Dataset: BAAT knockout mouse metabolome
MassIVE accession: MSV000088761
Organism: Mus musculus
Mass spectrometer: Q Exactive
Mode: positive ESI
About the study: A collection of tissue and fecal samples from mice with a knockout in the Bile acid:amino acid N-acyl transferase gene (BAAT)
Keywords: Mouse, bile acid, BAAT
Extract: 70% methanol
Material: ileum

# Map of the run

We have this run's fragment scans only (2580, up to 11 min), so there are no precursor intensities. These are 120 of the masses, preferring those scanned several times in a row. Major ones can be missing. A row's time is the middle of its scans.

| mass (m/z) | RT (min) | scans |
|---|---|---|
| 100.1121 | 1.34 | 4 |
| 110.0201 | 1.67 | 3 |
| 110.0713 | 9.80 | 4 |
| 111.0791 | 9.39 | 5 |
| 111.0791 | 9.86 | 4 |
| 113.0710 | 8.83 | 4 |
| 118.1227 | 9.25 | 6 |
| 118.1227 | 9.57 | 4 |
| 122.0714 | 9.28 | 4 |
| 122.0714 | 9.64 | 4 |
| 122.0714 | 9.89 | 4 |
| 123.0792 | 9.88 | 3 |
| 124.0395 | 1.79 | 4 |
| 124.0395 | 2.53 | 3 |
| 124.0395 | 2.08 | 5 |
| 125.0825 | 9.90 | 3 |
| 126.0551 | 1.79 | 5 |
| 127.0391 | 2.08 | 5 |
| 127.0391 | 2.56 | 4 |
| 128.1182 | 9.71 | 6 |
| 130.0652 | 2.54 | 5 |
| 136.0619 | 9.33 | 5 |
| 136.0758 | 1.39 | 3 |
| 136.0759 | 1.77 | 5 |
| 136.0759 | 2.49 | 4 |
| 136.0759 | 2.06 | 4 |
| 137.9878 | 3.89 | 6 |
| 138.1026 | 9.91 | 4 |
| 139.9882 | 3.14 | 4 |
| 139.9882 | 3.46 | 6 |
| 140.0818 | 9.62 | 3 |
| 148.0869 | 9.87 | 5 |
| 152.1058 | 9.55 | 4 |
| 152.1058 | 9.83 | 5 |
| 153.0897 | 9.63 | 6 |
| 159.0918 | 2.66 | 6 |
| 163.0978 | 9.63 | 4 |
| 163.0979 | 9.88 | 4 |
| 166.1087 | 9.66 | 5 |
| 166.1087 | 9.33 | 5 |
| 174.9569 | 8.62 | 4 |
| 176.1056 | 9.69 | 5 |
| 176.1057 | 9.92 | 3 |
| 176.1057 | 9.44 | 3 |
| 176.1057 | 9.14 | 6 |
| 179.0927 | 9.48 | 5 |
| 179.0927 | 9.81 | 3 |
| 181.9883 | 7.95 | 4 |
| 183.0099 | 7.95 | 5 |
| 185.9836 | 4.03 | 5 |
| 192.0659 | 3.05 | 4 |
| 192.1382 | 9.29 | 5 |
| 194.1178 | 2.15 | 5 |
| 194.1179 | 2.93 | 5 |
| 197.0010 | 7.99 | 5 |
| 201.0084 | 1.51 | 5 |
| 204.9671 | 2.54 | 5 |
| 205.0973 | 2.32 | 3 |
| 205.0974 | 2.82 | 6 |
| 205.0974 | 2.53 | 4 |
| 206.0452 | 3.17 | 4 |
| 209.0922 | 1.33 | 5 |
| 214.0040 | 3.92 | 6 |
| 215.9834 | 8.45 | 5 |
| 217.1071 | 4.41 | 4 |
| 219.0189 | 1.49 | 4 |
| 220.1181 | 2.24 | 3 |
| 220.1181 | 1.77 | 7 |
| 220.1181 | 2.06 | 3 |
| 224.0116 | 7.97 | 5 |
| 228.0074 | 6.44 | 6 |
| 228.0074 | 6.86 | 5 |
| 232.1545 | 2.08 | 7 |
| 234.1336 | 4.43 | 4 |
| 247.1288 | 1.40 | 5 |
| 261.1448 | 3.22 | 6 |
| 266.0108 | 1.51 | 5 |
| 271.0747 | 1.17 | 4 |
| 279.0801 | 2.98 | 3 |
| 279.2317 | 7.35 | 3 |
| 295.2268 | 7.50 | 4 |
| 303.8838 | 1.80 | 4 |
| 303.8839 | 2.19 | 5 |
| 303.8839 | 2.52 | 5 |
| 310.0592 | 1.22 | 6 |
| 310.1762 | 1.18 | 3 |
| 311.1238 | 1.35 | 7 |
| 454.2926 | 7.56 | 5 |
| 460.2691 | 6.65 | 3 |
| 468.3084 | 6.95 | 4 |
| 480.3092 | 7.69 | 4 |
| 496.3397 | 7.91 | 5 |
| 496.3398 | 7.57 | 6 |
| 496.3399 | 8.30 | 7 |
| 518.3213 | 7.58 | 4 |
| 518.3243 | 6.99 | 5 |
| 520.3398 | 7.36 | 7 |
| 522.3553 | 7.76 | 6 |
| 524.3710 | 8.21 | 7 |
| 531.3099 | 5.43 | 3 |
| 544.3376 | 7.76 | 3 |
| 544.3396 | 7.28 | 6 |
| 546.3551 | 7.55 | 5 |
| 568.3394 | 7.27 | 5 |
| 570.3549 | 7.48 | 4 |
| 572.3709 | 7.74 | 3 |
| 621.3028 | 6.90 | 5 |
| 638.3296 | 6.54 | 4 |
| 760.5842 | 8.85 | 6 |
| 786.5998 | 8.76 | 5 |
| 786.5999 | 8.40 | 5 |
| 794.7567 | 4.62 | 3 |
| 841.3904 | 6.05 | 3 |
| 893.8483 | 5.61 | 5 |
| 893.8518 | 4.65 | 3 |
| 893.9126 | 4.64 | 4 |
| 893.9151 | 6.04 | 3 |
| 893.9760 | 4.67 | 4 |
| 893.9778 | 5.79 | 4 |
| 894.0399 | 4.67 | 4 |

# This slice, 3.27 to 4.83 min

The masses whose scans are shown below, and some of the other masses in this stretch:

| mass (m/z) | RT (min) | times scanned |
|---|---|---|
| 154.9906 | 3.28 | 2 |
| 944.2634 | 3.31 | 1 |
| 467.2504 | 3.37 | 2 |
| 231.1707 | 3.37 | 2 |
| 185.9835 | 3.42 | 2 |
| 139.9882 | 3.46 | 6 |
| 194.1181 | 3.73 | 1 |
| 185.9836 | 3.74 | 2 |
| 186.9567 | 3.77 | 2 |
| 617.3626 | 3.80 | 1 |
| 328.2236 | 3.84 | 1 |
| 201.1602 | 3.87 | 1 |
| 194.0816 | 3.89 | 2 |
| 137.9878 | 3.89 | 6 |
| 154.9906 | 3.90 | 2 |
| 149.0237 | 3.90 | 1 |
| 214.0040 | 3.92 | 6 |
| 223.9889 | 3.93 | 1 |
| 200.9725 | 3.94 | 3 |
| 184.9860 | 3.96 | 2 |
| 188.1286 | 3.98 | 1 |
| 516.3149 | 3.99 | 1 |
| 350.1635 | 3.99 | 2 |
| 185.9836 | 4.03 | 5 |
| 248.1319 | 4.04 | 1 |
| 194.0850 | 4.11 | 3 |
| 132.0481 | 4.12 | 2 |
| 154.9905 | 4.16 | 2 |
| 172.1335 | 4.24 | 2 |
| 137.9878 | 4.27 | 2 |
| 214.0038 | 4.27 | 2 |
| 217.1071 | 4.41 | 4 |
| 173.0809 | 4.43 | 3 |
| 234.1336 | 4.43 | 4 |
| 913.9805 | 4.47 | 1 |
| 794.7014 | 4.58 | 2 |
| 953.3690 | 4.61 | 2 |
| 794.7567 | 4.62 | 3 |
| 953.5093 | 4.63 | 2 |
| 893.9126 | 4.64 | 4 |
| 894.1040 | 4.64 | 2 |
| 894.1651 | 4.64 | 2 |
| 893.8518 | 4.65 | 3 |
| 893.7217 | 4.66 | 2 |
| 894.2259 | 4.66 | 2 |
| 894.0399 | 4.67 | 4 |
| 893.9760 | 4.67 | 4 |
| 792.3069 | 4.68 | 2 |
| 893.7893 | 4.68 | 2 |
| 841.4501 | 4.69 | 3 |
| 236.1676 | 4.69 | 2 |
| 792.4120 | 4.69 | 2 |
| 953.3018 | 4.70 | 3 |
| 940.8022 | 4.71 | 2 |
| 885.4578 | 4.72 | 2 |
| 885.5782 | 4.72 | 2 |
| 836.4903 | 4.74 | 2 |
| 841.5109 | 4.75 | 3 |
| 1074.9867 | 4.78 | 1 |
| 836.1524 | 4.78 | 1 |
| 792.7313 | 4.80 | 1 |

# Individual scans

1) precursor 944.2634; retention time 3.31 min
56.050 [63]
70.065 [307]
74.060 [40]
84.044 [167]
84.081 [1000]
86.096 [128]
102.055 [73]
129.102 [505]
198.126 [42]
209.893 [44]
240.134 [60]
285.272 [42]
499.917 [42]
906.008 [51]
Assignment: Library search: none. No formula scored well. Low-mass fragments fit 129.102 C6H13N2O+, 102.055 C4H8NO2+, 86.096 C5H12N+, 84.081 C5H10N+, 84.044 C4H6NO+, 70.065 C4H8N+, 56.050 C3H6N+.

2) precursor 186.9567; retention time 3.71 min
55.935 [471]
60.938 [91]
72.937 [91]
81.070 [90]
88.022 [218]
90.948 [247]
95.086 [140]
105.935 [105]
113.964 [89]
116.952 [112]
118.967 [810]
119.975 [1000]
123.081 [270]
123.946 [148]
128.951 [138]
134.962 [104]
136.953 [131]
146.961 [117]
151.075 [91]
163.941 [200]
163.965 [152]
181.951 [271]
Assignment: Likely inorganic or metal-containing ion. (p = 0.80)

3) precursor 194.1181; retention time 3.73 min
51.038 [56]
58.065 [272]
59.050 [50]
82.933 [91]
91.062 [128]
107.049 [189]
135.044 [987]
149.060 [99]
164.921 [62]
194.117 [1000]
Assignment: Tentatively (4-carboxyphenyl)methyl-trimethylazanium, C[N+](C)(C)Cc1ccc(C(=O)O)cc1 (C11H16NO2, [M]+). (p = 0.55).
Chance of each structure for C11H16NO2 [M]+:
- 0.55 (4-carboxyphenyl)methyl-trimethylazanium, C[N+](C)(C)Cc1ccc(C(=O)O)cc1
- 0.06 (3-carboxyphenyl)methyl-trimethylazanium, C[N+](C)(C)Cc1cccc(C(=O)O)c1
- 0.39 none of these
Assigned peaks:
- 58.065 = C3H8N+
- 59.050 = C3H7O+
- 107.049 = C7H7O+ loss of C4H9NO
- 135.044 = C8H7O2+ loss of C3H9N
- 149.060 = C9H9O2+ loss of C2H7N
- 194.117 = C11H16NO2+ precursor

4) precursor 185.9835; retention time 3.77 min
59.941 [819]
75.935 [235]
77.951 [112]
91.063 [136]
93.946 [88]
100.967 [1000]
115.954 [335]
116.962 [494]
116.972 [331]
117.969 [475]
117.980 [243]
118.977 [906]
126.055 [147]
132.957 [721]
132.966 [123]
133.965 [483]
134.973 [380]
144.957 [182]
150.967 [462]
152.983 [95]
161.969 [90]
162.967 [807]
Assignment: Likely inorganic or metal-containing ion. (p = 0.80)

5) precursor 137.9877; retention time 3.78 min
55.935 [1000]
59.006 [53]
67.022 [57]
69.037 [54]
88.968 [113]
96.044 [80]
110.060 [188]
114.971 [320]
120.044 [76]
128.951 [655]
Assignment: Likely inorganic or metal-containing ion. (p = 0.80)

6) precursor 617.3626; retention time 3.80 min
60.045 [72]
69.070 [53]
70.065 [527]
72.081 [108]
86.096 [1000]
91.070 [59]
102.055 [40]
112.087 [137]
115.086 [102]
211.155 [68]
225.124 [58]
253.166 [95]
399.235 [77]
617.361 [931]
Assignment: Likely formula C26H48N8O9 ([M+H]+, ion C26H49N8O9+). (p = 0.77).
Assigned peaks:
- 60.045 = C2H6NO+
- 69.070 = C5H9+
- 70.065 = C4H8N+
- 72.081 = C4H10N+
- 86.096 = C5H12N+
- 102.055 = C4H8NO2+
- 112.087 = C5H10N3+
- 115.086 = C5H11N2O+
- 211.155 = C10H19N4O+
- 225.124 = C11H17N2O3+
- 253.166 = C12H21N4O2+
- 617.361 = C26H49N8O9+ precursor

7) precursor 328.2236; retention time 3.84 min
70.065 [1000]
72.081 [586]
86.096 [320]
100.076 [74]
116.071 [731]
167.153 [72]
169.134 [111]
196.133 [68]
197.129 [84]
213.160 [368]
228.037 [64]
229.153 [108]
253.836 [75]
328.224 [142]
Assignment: Likely formula C16H29N3O4 ([M+H]+, ion C16H30N3O4+). (p = 0.97).
Chance of each structure for C16H29N3O4 [M+H]+:
- 0.14 Ile-Val-Pro, CCC(C)C(N)C(=O)NC(C(=O)N1CCCC1C(=O)O)C(C)C
- 0.06 Leu-Val-Pro, CC(C)CC(N)C(=O)NC(C(=O)N1CCCC1C(=O)O)C(C)C
- 0.06 Val-Ile-Pro, CCC(C)C(NC(=O)C(N)C(C)C)C(=O)N1CCCC1C(=O)O
- 0.74 none of these
Assigned peaks:
- 70.065 = C4H8N+
- 72.081 = C4H10N+
- 86.096 = C5H12N+
- 100.076 = C5H10NO+
- 116.071 = C5H10NO2+
- 167.153 = C10H19N2+
- 169.134 = C9H17N2O+
- 196.133 = C11H18NO2+
- 197.129 = C10H17N2O2+
- 213.160 = C11H21N2O2+
- 328.224 = C16H30N3O4+ precursor

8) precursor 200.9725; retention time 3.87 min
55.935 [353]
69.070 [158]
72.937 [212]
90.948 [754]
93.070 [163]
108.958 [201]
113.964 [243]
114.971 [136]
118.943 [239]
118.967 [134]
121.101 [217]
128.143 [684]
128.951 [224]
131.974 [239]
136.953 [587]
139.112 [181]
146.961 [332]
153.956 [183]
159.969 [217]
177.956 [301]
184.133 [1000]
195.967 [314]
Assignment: Likely inorganic or metal-containing ion. (p = 0.80)

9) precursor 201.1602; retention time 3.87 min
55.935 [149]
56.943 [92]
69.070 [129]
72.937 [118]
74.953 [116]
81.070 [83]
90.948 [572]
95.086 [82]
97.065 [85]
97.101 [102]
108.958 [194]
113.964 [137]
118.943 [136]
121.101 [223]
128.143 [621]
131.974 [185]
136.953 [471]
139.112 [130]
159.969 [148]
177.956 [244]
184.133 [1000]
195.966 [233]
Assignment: Ion formula probably C10H21N2O2+. Much of the strong signal is not assigned to this ion.

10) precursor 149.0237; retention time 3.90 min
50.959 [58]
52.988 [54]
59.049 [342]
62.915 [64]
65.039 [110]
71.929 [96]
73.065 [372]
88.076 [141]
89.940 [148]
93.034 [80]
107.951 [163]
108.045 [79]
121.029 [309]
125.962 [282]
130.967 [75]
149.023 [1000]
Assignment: The ion is C8H5O3+. A better scan would help confirm this.

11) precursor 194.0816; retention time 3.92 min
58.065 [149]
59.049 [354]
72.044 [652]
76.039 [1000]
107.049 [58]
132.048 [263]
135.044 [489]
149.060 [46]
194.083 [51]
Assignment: Likely Phenylacetylglycine, O=C(O)CNC(=O)Cc1ccccc1 (C10H11NO3, [M+H]+). (p = 0.72).
Chance of each structure for C10H11NO3 [M+H]+:
- 0.72 Phenylacetylglycine, O=C(O)CNC(=O)Cc1ccccc1
- 0.28 none of these
Assigned peaks:
- 58.065 = C3H8N+
- 59.049 = C3H7O+
- 72.044 = C3H6NO+
- 76.039 = C2H6NO2+
- 107.049 = C7H7O+ loss of C3H5NO2
- 135.044 = C8H7O2+ loss of C2H5NO
- 149.060 = C9H9O2+ loss of CH3NO
- 194.083 = C10H12NO3+ precursor

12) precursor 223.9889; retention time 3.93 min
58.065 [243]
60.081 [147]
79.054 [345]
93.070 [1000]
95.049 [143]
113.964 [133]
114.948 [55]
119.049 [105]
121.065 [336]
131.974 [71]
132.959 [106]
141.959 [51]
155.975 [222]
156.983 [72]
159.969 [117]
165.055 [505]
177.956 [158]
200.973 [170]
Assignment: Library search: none. No formula scored well.

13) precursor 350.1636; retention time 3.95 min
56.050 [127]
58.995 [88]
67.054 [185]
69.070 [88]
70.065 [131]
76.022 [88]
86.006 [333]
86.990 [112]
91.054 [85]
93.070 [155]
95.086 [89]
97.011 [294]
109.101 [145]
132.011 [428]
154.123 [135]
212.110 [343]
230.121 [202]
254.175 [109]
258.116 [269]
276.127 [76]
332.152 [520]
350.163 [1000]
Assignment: Likely formula C15H27NO6S ([M+H]+, ion C15H28NO6S+). (p = 0.88).
Chance of each structure for C15H27NO6S [M+H]+:
- 0.21 O=C(CCCCCCCC1NC(C(=O)O)CS1)OCC(O)CO (in silico)
- 0.79 none of these
Assigned peaks:
- 56.050 = C3H6N+
- 58.995 = C2H3S+
- 67.054 = C5H7+
- 69.070 = C5H9+
- 70.065 = C4H8N+
- 76.022 = C2H6NS+
- 86.006 = C3H4NS+
- 86.990 = C3H3OS+
- 91.054 = C7H7+
- 93.070 = C7H9+
- 95.086 = C7H11+
- 97.011 = C5H5S+
- 109.101 = C8H13+
- 132.011 = C4H6NO2S+
- 154.123 = C9H16NO+
- 212.110 = C11H18NOS+
- 230.121 = C11H20NO2S+
- 254.175 = C14H24NO3+ loss of CH4O3S
- 258.116 = C12H20NO3S+ loss of C3H8O3
- 276.127 = C12H22NO4S+ loss of C3H6O2
- 332.152 = C15H26NO5S+ loss of H2O
- 350.163 = C15H28NO6S+ precursor

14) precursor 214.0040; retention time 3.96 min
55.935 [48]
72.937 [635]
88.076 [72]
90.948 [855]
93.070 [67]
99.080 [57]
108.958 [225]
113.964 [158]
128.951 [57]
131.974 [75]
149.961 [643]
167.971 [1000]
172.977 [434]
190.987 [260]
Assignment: Likely inorganic or metal-containing ion. (p = 0.80)

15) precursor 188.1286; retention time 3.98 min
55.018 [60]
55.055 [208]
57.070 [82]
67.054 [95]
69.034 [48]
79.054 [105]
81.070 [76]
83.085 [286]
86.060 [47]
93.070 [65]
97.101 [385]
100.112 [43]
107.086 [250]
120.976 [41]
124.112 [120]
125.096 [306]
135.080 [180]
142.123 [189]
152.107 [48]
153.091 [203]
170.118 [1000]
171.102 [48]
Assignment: Tentatively 9-amino-9-oxononanoic acid, NC(=O)CCCCCCCC(=O)O (C9H17NO3, [M+H]+). (p = 0.51). Likely class: Fatty Acyls.
Chance of each structure for C9H17NO3 [M+H]+:
- 0.51 9-amino-9-oxononanoic acid, NC(=O)CCCCCCCC(=O)O
- 0.07 8-amino-7-oxononanoic acid, CC(N)C(=O)CCCCCC(=O)O
- 0.05 8-amino-2-methyl-8-oxooctanoic acid, CC(CCCCCC(N)=O)C(=O)O
- 0.37 none of these
Assigned peaks:
- 55.018 = C3H3O+
- 55.055 = C4H7+
- 57.070 = C4H9+
- 67.054 = C5H7+
- 69.034 = C4H5O+
- 79.054 = C6H7+
- 81.070 = C6H9+
- 83.085 = C6H11+
- 86.060 = C4H8NO+
- 93.070 = C7H9+
- 97.101 = C7H13+ loss of C2H5NO3
- 100.112 = C6H14N+ loss of C3H4O3
- 107.086 = C8H11+
- 124.112 = C8H14N+ loss of CH2O2 + H2O
- 125.096 = C8H13O+ loss of CH5NO2
- 135.080 = C9H11O+ loss of 2 H2O + NH3
- 142.123 = C8H16NO+ loss of CH2O2
- 152.107 = C9H14NO+ loss of 2 H2O
- 153.091 = C9H13O2+ loss of H2O + NH3
- 170.118 = C9H16NO2+ loss of H2O
- 171.102 = C9H15O3+ loss of NH3

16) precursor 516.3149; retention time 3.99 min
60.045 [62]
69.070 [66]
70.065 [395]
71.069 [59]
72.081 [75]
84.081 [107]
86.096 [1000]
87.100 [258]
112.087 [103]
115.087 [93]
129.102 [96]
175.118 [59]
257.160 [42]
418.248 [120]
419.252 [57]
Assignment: Likely formula C22H41N7O7 ([M+H]+, ion C22H42N7O7+). A better scan would help confirm this. (p = 0.75).
Assigned peaks:
- 60.045 = C2H6NO+
- 69.070 = C5H9+
- 70.065 = C4H8N+
- 72.081 = C4H10N+
- 84.081 = C5H10N+
- 86.096 = C5H12N+
- 112.087 = C5H10N3+
- 115.087 = C5H11N2O+
- 129.102 = C6H13N2O+
- 175.118 = C6H15N4O2+
- 257.160 = C11H21N4O3+

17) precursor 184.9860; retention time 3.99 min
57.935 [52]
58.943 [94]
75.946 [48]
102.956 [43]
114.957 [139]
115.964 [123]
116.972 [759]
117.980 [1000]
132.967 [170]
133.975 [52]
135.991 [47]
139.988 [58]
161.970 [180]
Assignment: Likely inorganic or metal-containing ion. (p = 0.80)

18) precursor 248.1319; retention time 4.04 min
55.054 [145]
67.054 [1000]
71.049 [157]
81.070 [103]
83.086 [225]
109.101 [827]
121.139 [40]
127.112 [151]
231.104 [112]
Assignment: Ion formula probably C11H22NO3S+. (p = 0.85). Likely class: Carboxylic acids and derivatives.
Assigned peaks:
- 55.054 = C4H7+
- 67.054 = C5H7+
- 71.049 = C4H7O+
- 81.070 = C6H9+
- 83.086 = C6H11+
- 109.101 = C8H13+
- 127.112 = C8H15O+

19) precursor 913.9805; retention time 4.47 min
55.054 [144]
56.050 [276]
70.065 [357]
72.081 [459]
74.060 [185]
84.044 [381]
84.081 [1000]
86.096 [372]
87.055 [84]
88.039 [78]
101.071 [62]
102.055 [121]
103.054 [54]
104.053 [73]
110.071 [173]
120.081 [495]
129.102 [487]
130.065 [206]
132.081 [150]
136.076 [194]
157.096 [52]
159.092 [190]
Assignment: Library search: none. No formula scored well. Low-mass fragments fit 159.092 C10H11N2+, 136.076 C8H10NO+, 132.081 C9H10N+, 130.065 C9H8N+, 129.102 C6H13N2O+, 120.081 C8H10N+, 110.071 C5H8N3+, 103.054 C8H7+, 102.055 C4H8NO2+, 101.071 C4H9N2O+, 88.039 C3H6NO2+, 87.055 C3H7N2O+, 86.096 C5H12N+, 84.081 C5H10N+, 84.044 C4H6NO+, 74.060 C3H8NO+, 72.081 C4H10N+, 70.065 C4H8N+, 56.050 C3H6N+, 55.054 C4H7+.

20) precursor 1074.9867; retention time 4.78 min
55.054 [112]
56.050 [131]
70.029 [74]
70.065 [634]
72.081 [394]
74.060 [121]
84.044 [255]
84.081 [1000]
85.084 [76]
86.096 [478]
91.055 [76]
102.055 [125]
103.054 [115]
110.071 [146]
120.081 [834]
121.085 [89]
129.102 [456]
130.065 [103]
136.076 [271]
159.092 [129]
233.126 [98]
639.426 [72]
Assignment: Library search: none. No formula scored well. Low-mass fragments fit 159.092 C10H11N2+, 136.076 C8H10NO+, 130.065 C9H8N+, 129.102 C6H13N2O+, 120.081 C8H10N+, 110.071 C5H8N3+, 103.054 C8H7+, 102.055 C4H8NO2+, 91.055 C7H7+, 86.096 C5H12N+, 84.081 C5H10N+, 84.044 C4H6NO+, 74.060 C3H8NO+, 72.081 C4H10N+, 70.065 C4H8N+, 70.029 C3H4NO+, 56.050 C3H6N+, 55.054 C4H7+.

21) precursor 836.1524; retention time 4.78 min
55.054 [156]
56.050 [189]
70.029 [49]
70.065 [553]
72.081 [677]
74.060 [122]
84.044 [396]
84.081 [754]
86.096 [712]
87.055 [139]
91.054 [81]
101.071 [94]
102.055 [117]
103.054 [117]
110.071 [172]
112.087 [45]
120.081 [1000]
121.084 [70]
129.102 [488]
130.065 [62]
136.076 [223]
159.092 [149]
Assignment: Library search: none. No formula scored well. Low-mass fragments fit 159.092 C10H11N2+, 136.076 C8H10NO+, 130.065 C9H8N+, 129.102 C6H13N2O+, 120.081 C8H10N+, 110.071 C5H8N3+, 103.054 C8H7+, 102.055 C4H8NO2+, 101.071 C4H9N2O+, 91.054 C7H7+, 87.055 C3H7N2O+, 86.096 C5H12N+, 84.081 C5H10N+, 84.044 C4H6NO+, 74.060 C3H8NO+, 72.081 C4H10N+, 70.065 C4H8N+, 56.050 C3H6N+, 55.054 C4H7+.

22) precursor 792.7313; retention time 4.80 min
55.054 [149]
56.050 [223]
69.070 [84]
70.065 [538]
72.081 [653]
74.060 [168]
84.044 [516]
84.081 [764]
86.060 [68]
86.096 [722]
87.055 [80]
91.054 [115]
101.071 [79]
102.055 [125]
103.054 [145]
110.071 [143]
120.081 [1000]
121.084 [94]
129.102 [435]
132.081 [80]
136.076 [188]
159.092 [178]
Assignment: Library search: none. No formula scored well. Low-mass fragments fit 159.092 C10H11N2+, 136.076 C8H10NO+, 132.081 C9H10N+, 129.102 C6H13N2O+, 120.081 C8H10N+, 110.071 C5H8N3+, 103.054 C8H7+, 102.055 C4H8NO2+, 101.071 C4H9N2O+, 91.054 C7H7+, 87.055 C3H7N2O+, 86.096 C5H12N+, 86.060 C4H8NO+, 84.081 C5H10N+, 84.044 C4H6NO+, 74.060 C3H8NO+, 72.081 C4H10N+, 70.065 C4H8N+, 69.070 C5H9+, 56.050 C3H6N+, 55.054 C4H7+.

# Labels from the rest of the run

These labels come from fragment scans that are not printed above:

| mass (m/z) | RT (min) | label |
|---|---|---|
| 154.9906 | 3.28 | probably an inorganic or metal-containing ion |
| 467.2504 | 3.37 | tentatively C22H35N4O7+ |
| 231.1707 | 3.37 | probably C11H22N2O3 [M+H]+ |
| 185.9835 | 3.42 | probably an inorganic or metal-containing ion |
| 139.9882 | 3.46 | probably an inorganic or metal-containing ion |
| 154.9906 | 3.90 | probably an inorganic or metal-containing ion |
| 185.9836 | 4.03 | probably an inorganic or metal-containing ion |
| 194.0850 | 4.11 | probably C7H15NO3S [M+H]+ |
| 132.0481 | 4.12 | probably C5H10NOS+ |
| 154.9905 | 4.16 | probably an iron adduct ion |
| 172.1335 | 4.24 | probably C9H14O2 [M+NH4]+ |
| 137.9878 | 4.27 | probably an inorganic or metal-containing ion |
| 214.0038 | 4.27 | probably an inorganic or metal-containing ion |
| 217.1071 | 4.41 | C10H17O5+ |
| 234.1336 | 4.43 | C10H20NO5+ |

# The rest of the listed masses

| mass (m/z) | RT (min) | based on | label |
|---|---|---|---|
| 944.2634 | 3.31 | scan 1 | unknown |
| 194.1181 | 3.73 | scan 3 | tentatively (4-carboxyphenyl)methyl-trimethylazanium, C11H16NO2 [M]+, usually a lab contaminant |
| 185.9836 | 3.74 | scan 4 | probably an inorganic or metal-containing ion |
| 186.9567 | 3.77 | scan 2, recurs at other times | probably an inorganic or metal-containing ion (perhaps background, or a peak's tail) |
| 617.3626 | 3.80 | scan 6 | probably C26H48N8O9 [M+H]+ |
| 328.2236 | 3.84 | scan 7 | probably C16H29N3O4 [M+H]+ |
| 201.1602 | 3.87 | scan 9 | tentatively C10H21N2O2+ (the spectrum may be mixed) |
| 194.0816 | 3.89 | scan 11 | likely Phenylacetylglycine, C10H11NO3 [M+H]+ |
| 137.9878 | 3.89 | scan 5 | probably an inorganic or metal-containing ion |
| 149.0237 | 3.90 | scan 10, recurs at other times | probably C8H5O3+ (perhaps background, or a peak's tail) |
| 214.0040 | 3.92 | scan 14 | probably an inorganic or metal-containing ion |
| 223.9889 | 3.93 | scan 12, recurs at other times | unknown (perhaps background, or a peak's tail) |
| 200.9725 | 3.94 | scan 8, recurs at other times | probably an inorganic or metal-containing ion (perhaps background, or a peak's tail) |
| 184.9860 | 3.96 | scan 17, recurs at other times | probably an inorganic or metal-containing ion (perhaps background, or a peak's tail) |
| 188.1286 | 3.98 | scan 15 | tentatively 9-amino-9-oxononanoic acid, C9H17NO3 [M+H]+ |
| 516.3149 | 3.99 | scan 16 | probably C22H41N7O7 [M+H]+ |
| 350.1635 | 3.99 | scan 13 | probably C15H27NO6S [M+H]+ |
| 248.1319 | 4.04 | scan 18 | tentatively C11H22NO3S+ |
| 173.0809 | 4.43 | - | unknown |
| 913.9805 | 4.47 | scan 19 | unknown |
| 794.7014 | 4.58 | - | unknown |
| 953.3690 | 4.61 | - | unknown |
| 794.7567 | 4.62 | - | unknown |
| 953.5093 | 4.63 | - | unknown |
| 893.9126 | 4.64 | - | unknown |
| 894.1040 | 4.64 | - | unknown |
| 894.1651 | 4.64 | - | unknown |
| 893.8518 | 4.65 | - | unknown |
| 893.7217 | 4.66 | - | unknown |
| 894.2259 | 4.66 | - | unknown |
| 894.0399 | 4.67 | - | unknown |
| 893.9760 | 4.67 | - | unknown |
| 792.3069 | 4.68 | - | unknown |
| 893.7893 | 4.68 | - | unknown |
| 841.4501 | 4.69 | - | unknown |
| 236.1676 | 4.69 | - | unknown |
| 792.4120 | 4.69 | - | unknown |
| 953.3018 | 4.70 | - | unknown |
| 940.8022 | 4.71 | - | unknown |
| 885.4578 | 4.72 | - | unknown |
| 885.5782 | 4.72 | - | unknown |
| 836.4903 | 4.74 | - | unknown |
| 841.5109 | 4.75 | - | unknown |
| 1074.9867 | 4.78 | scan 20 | unknown |
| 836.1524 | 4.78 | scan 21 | unknown |
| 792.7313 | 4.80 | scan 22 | unknown |